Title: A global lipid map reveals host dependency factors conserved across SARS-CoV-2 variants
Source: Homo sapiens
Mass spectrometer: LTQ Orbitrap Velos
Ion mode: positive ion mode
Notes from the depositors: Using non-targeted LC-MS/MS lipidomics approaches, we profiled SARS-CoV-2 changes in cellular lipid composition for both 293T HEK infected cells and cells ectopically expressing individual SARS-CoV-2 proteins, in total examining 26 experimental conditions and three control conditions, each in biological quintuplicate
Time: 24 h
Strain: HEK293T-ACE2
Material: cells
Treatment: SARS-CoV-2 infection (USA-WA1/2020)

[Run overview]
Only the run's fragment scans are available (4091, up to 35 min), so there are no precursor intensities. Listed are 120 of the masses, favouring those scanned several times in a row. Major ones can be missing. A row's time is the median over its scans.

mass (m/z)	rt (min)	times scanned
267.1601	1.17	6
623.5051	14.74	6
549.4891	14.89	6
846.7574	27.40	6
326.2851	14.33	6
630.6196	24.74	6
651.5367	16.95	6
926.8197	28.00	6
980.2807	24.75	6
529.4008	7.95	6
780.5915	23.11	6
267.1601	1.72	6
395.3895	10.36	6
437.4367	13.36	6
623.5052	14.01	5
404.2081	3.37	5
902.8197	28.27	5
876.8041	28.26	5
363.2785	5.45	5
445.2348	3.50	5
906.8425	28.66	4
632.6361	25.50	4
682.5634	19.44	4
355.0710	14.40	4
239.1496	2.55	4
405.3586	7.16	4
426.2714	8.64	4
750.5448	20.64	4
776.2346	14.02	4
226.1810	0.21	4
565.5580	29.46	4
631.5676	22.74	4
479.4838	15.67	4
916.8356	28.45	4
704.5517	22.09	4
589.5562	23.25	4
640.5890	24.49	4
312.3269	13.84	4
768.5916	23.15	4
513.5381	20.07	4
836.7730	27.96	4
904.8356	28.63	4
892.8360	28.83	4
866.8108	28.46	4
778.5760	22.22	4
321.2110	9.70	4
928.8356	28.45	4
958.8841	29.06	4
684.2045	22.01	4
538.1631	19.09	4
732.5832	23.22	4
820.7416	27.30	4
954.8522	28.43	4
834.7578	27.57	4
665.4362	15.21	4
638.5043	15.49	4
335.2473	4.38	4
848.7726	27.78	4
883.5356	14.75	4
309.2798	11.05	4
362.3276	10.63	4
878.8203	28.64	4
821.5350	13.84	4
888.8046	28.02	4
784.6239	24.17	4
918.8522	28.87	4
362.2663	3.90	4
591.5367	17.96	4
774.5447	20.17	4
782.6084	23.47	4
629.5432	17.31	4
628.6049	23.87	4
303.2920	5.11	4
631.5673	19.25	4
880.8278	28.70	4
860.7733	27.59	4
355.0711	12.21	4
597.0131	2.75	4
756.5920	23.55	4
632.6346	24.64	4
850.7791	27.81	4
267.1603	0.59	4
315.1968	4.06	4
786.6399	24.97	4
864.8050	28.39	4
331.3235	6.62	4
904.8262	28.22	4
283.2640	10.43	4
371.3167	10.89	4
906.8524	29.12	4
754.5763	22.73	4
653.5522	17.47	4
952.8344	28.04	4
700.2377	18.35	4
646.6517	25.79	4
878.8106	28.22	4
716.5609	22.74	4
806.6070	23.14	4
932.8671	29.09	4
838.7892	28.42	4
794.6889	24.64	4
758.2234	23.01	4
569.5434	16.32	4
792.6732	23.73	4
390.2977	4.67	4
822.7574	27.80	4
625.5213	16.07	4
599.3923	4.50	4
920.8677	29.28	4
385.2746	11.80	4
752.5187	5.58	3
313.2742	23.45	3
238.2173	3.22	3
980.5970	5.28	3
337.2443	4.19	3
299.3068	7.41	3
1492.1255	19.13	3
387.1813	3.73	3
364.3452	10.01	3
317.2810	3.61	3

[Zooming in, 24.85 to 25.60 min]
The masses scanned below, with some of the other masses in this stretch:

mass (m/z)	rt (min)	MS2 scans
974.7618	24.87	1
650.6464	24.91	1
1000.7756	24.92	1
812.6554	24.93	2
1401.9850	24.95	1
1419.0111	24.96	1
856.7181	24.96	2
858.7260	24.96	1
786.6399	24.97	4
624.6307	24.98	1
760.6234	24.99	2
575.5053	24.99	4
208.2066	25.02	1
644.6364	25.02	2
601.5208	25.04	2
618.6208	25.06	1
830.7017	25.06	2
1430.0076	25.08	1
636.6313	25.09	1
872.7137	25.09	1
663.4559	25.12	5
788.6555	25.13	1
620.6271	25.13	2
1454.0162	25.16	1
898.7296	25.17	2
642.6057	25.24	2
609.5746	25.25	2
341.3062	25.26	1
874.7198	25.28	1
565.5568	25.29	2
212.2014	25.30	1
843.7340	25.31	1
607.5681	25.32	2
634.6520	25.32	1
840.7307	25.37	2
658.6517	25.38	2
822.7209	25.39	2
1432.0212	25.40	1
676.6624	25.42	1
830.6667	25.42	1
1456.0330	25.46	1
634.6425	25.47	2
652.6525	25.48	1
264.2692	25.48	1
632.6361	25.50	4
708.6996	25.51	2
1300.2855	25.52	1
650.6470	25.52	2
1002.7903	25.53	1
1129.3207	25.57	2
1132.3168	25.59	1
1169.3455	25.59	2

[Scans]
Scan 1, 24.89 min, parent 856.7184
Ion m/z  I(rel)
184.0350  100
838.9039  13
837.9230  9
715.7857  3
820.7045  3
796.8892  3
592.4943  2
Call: Best ion formula, uncertain: C50H99NO7P+. A better scan would help confirm this.

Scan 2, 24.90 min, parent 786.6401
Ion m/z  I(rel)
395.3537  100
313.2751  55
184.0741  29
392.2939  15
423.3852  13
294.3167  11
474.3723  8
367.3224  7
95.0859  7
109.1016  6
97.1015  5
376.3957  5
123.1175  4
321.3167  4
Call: A weak lead: PE O-40:2, C45H88NO7P, [M+H]+. Confidence 0.55.
Peaks: m/z 95.0859 C7H11+; m/z 97.1015 C7H13+; m/z 109.1016 C8H13+; m/z 123.1175 C9H15+; m/z 184.0741 C5H15NO4P+; m/z 294.3167 C20H40N+; m/z 313.2751 C19H37O3+; m/z 321.3167 C22H41O+; m/z 367.3224 C23H43O3+; m/z 376.3957 C26H50N+; m/z 392.2939 C20H43NO4P+; m/z 395.3537 C25H47O3+; m/z 423.3852 C27H51O3+; m/z 474.3723 C26H53NO4P+

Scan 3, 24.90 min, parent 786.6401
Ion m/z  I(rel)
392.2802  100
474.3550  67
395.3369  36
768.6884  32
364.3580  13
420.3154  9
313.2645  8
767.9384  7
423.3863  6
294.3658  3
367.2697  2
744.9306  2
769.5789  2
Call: Best ion formula, uncertain: C45H89NO7P+. A better scan would help confirm this.

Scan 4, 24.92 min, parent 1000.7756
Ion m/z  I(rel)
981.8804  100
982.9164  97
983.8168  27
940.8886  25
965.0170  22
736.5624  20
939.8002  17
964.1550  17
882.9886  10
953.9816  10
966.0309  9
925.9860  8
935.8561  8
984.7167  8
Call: Best ion formula, uncertain: C60H107NO8P+. A better scan would help confirm this. Much of the strong signal is not assigned to this ion.

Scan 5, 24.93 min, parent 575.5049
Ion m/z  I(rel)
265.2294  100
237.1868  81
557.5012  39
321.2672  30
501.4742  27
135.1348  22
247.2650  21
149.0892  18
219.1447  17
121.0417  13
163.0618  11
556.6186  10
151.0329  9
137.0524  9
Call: Best ion formula, uncertain: C37H67O4+. Much of the strong signal is not assigned to this ion.

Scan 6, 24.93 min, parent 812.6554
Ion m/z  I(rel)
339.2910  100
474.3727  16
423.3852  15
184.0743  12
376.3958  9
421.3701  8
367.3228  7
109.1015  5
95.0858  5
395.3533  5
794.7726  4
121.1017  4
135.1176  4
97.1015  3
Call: C47H91NO7P+; most likely C47H90NO7P as [M+H]+. No structure assigned. Confidence 0.99.
Peaks: m/z 95.0858 C7H11+; m/z 109.1015 C8H13+; m/z 184.0743 C5H15NO4P+; m/z 339.2910 C21H39O3+; m/z 367.3228 C23H43O3+; m/z 376.3958 C26H50N+; m/z 395.3533 C25H47O3+; m/z 421.3701 C27H49O3+; m/z 423.3852 C27H51O3+; m/z 474.3727 C26H53NO4P+

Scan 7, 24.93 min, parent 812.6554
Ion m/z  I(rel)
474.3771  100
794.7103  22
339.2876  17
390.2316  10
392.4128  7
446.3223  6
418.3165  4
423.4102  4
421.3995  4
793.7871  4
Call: Composition C47H91NO7P+; not identified further. A better scan would help confirm this.

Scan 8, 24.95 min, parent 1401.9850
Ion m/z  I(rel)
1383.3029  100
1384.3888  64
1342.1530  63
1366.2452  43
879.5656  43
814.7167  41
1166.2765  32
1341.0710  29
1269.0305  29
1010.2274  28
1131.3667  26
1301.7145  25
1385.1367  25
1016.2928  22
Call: Best ion formula, uncertain: C77H143O17P2+. This ion alone may not settle the call. Much of the strong signal is not assigned to this ion.

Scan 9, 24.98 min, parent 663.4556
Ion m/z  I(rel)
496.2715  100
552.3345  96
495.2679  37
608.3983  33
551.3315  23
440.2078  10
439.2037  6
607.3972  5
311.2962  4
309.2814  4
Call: Likely Tris(2,4-di-tert-butylphenyl)phosphate, CC(C)(C)c1ccc(OP(=O)(Oc2ccc(C(C)(C)C)cc2C(C)(C)C)Oc2ccc(C(C)(C)C)cc2C(C)(C)C)c(C(C)(C)C)c1 (C42H63O4P, [M+H]+).

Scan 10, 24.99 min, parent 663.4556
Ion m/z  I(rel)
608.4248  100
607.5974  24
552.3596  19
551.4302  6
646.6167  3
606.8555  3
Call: Composition C42H64O4P+; not identified further. A better scan would help confirm this.

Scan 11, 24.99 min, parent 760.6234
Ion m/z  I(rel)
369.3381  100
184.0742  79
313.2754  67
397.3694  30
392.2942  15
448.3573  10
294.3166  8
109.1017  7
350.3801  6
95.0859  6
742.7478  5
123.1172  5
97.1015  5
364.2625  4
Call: [M+H]+ of PC O-35:1, C43H86NO7P (rule-based lipid annotation). Only the total of carbons and double bonds is known.
Peaks: m/z 95.0859 C7H11+; m/z 97.1015 C7H13+; m/z 109.1017 C8H13+; m/z 123.1172 C9H15+; m/z 184.0742 C5H15NO4P+; m/z 294.3166 C20H40N+; m/z 313.2754 C19H37O3+; m/z 350.3801 C24H48N+; m/z 364.2625 C18H39NO4P+; m/z 369.3381 C23H45O3+; m/z 392.2942 C20H43NO4P+; m/z 397.3694 C25H49O3+; m/z 448.3573 C24H51NO4P+

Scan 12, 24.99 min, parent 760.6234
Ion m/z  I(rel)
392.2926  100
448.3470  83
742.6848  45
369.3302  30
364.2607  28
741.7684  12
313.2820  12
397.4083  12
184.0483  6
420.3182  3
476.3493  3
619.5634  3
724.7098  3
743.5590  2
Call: Best ion formula, uncertain: C43H87NO7P+. A better scan would help confirm this. Much of the strong signal is not assigned to this ion.

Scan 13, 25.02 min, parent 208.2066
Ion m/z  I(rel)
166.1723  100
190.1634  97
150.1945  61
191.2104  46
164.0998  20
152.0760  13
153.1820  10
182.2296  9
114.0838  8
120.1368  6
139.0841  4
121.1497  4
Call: Composition C14H26N+; not identified further. Much of the strong signal is not assigned to this ion.

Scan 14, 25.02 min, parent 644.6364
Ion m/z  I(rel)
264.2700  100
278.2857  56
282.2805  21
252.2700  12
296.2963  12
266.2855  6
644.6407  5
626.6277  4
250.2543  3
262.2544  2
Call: ceramide; Cer 43:2;O2; C43H83NO3; [M+H-H2O]+.
Peaks: m/z 252.2700 C17H34N+; m/z 264.2700 C18H34N+; m/z 266.2855 C18H36N+; m/z 278.2857 C19H36N+; m/z 282.2805 C18H36NO+; m/z 296.2963 C19H38NO+; m/z 644.6407 C43H82NO2+ precursor

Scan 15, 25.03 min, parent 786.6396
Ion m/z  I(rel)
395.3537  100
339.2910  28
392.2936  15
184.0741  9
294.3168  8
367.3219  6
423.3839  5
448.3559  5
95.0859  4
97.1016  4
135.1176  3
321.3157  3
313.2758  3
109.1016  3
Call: A weak lead: PE O-40:2, C45H88NO7P, [M+H]+. Confidence 0.62.
Peaks: m/z 184.0741 C5H15NO4P+; m/z 294.3168 C20H40N+; m/z 339.2910 C21H39O3+; m/z 367.3219 C23H43O3+; m/z 392.2936 C20H43NO4P+; m/z 395.3537 C25H47O3+; m/z 423.3839 C27H51O3+; m/z 448.3559 C24H51NO4P+

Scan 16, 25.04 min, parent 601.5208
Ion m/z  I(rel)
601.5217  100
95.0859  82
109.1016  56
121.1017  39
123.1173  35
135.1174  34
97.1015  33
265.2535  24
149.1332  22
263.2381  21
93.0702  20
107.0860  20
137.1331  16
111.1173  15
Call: C39H69O4+; most likely C39H70O5 as [M+H-H2O]+. No structure assigned. Confidence 0.83.
Peaks: m/z 93.0702 C7H9+; m/z 95.0859 C7H11+; m/z 97.1015 C7H13+; m/z 107.0860 C8H11+; m/z 109.1016 C8H13+; m/z 111.1173 C8H15+; m/z 121.1017 C9H13+; m/z 123.1173 C9H15+; m/z 135.1174 C10H15+; m/z 137.1331 C10H17+; m/z 149.1332 C11H17+; m/z 263.2381 C18H31O+; m/z 265.2535 C18H33O+; m/z 601.5217 C39H69O4+ precursor

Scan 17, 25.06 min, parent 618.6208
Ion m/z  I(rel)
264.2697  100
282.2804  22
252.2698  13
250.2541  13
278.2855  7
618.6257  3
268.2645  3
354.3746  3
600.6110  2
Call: Cer 18:1;O2/23:0, C41H81NO3, [M+H-H2O]+; ceramide by its class-specific fragments.
Peaks: m/z 250.2541 C17H32N+; m/z 252.2698 C17H34N+; m/z 264.2697 C18H34N+; m/z 278.2855 C19H36N+; m/z 282.2804 C18H36NO+; m/z 618.6257 C41H80NO2+ precursor

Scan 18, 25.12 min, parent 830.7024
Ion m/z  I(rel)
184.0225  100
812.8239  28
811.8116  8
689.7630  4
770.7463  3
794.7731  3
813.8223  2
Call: Best ion formula, uncertain: C48H97NO7P+. A better scan would help confirm this.

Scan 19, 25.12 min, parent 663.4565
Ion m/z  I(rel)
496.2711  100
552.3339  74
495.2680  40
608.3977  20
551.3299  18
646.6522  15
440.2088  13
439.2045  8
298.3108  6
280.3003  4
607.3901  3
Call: Likely Tris(2,4-di-tert-butylphenyl)phosphate, CC(C)(C)c1ccc(OP(=O)(Oc2ccc(C(C)(C)C)cc2C(C)(C)C)Oc2ccc(C(C)(C)C)cc2C(C)(C)C)c(C(C)(C)C)c1 (C42H63O4P, [M+H]+).

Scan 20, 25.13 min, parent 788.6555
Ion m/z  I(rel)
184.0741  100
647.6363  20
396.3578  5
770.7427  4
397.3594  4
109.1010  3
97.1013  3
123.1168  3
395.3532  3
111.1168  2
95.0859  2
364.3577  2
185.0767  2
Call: Formula only (level 4): ion C45H91NO7P+; adduct uncertain.
Peaks: m/z 184.0741 C5H15NO4P+; m/z 647.6363 C43H83O3+

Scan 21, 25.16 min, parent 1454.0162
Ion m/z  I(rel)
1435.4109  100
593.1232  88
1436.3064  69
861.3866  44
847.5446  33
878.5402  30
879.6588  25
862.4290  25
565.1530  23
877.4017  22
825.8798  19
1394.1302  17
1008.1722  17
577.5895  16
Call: Best ion formula, uncertain: C81H147O17P2+. This ion alone may not settle the call. Much of the strong signal is not assigned to this ion.

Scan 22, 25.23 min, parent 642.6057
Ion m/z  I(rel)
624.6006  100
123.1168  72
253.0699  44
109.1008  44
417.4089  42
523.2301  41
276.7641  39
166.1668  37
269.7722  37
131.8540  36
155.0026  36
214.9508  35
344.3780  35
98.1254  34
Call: Best ion formula, uncertain: C39H80NO5+.

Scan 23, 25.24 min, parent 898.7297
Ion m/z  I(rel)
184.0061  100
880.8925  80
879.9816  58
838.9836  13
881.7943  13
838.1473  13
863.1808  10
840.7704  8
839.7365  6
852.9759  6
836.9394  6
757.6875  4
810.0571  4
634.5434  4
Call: Best ion formula, uncertain: C52H101NO8P+. A better scan would help confirm this.

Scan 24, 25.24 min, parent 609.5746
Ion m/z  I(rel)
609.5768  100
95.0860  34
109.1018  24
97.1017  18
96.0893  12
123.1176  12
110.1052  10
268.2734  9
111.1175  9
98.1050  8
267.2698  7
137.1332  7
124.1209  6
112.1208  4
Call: Fragments with one fitting formula: 137.1332 C10H17+, 123.1176 C9H15+, 111.1175 C8H15+, 109.1018 C8H13+, 97.1017 C7H13+, 95.0860 C7H11+.

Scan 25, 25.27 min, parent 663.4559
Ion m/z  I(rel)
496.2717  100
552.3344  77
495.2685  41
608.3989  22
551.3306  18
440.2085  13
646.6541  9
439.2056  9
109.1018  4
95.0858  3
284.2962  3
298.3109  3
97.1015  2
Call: Likely Tris(2,4-di-tert-butylphenyl)phosphate, CC(C)(C)c1ccc(OP(=O)(Oc2ccc(C(C)(C)C)cc2C(C)(C)C)Oc2ccc(C(C)(C)C)cc2C(C)(C)C)c(C(C)(C)C)c1 (C42H63O4P, [M+H]+).

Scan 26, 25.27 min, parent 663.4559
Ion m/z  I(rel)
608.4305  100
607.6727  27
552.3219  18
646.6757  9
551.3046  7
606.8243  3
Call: Composition C42H64O4P+; not identified further. A better scan would help confirm this.

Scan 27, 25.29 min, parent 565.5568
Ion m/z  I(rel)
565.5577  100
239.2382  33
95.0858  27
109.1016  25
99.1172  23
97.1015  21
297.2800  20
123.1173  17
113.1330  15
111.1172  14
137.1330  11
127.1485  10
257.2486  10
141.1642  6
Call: Best ion formula, uncertain: C37H73O3+. This ion alone may not settle the call. Confidence 0.79.
Peaks: m/z 95.0858 C7H11+; m/z 97.1015 C7H13+; m/z 99.1172 C7H15+; m/z 109.1016 C8H13+; m/z 111.1172 C8H15+; m/z 113.1330 C8H17+; m/z 123.1173 C9H15+; m/z 127.1485 C9H19+; m/z 137.1330 C10H17+; m/z 141.1642 C10H21+; m/z 239.2382 C16H31O+; m/z 257.2486 C16H33O2+; m/z 297.2800 C19H37O2+; m/z 565.5577 C37H73O3+ precursor

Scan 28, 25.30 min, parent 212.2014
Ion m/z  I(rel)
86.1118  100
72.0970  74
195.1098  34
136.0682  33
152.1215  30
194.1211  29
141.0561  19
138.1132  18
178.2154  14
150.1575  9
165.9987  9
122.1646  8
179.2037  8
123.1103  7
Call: Best ion formula, uncertain: C13H26NO+. Much of the strong signal is not assigned to this ion.

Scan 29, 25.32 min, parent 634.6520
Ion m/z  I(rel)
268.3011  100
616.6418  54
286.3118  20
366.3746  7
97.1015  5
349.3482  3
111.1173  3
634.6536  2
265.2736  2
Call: Level 3: related to Cer 42:1;O2, with -O (-15.9949 Da). So [M+H]+ of C42H83NO2. Probably one oxygen fewer (a deoxy form); the site is not known. The formula is firmer than the structure.
Peaks: m/z 97.1015 C7H13+; m/z 111.1173 C8H15+; m/z 268.3011 C18H38N+; m/z 286.3118 C18H40NO+; m/z 349.3482 C24H45O+; m/z 366.3746 C24H48NO+; m/z 616.6418 C42H82NO+ (loss of H2O); m/z 634.6536 C42H84NO2+ precursor

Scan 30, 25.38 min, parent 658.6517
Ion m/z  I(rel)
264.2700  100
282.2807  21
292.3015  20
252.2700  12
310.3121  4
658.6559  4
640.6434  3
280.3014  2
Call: [M+H-H2O]+ of Cer 18:1;O2/26:1, C44H85NO3 (rule-based lipid annotation). Double-bond positions are not determined.
Peaks: m/z 252.2700 C17H34N+; m/z 264.2700 C18H34N+; m/z 282.2807 C18H36NO+; m/z 292.3015 C20H38N+; m/z 658.6559 C44H84NO2+ precursor

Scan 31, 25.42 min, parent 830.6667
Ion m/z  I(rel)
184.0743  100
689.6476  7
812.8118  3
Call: Composition C47H93NO8P+; not identified further. Confidence 0.97. Likely class: Glycerophospholipids.
Peaks: m/z 184.0743 C5H15NO4P+; m/z 689.6476 C45H85O4+

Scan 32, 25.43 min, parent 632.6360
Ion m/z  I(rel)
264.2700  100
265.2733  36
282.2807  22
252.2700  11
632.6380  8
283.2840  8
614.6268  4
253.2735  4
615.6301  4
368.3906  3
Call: Level 3: Cer 18:1;O2/24:0 | C42H83NO3 | [M+H-H2O]+.
Peaks: m/z 252.2700 C17H34N+; m/z 264.2700 C18H34N+; m/z 282.2807 C18H36NO+; m/z 632.6380 C42H82NO2+ precursor

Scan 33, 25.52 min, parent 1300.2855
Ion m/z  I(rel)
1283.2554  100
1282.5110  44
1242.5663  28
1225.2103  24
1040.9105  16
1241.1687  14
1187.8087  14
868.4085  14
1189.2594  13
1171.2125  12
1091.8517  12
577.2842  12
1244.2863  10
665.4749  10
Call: Best ion formula, uncertain: C84H167N2O6+. This ion alone may not settle the call.

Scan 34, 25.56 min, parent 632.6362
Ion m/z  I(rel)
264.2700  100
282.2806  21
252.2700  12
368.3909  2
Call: Lipid: Cer 18:1;O2/24:0 (C42H83NO3, [M+H-H2O]+). Double-bond positions are not determined.
Peaks: m/z 252.2700 C17H34N+; m/z 264.2700 C18H34N+; m/z 282.2806 C18H36NO+

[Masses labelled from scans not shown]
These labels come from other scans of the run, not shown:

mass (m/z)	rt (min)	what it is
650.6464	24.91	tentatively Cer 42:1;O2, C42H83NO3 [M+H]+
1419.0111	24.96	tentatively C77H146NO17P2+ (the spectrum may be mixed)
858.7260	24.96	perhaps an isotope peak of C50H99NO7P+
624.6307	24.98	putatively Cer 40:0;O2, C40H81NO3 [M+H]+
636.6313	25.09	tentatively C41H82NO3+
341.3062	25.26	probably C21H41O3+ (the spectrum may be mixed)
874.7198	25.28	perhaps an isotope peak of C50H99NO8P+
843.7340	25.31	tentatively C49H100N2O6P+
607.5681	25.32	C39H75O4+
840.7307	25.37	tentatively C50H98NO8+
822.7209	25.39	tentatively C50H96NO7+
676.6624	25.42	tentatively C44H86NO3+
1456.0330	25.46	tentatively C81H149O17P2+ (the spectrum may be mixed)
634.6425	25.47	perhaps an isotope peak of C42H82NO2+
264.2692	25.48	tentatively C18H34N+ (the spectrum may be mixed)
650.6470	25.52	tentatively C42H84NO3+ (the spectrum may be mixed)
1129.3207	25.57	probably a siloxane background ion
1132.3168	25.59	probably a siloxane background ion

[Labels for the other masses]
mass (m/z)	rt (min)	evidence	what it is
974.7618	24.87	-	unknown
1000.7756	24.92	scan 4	tentatively C60H107NO8P+ (the spectrum may be mixed)
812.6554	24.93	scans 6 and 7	probably C47H90NO7P [M+H]+
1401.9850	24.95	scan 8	tentatively C77H143O17P2+ (the spectrum may be mixed)
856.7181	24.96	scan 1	tentatively C50H99NO7P+
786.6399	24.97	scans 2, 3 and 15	tentatively PE O-40:2, C45H88NO7P [M+H]+
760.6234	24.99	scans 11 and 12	PC O-35:1, C43H86NO7P [M+H]+
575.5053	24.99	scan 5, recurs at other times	tentatively C37H67O4+ (the spectrum may be mixed) (perhaps background, or a peak's tail)
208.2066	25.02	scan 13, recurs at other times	probably C14H26N+ (the spectrum may be mixed) (perhaps background, or a peak's tail)
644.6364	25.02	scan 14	Cer 43:2;O2, C43H83NO3 [M+H-H2O]+
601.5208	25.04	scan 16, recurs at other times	probably C39H70O5 [M+H-H2O]+ (perhaps background, or a peak's tail)
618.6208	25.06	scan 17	Cer 18:1;O2/23:0, C41H81NO3 [M+H-H2O]+
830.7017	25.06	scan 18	tentatively C48H97NO7P+
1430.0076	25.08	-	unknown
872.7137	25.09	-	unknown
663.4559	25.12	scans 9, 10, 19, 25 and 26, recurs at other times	likely Tris(2,4-di-tert-butylphenyl)phosphate, C42H63O4P [M+H]+, usually a lab contaminant (perhaps background, or a peak's tail)
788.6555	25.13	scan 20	C45H91NO7P+
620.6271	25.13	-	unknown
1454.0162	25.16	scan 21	tentatively C81H147O17P2+ (the spectrum may be mixed)
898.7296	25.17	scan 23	tentatively C52H101NO8P+
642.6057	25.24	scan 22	tentatively C39H80NO5+
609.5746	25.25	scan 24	unknown
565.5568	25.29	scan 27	tentatively C37H73O3+
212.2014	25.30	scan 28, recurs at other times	tentatively C13H26NO+ (the spectrum may be mixed) (perhaps background, or a peak's tail)
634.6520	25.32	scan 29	probably C42H83NO2 [M+H]+
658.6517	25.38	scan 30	Cer 18:1;O2/26:1, C44H85NO3 [M+H-H2O]+
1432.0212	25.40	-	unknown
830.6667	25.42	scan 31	C47H93NO8P+
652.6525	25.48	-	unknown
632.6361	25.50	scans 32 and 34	Cer 18:1;O2/24:0, C42H83NO3 [M+H-H2O]+
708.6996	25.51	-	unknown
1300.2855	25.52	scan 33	tentatively C84H167N2O6+
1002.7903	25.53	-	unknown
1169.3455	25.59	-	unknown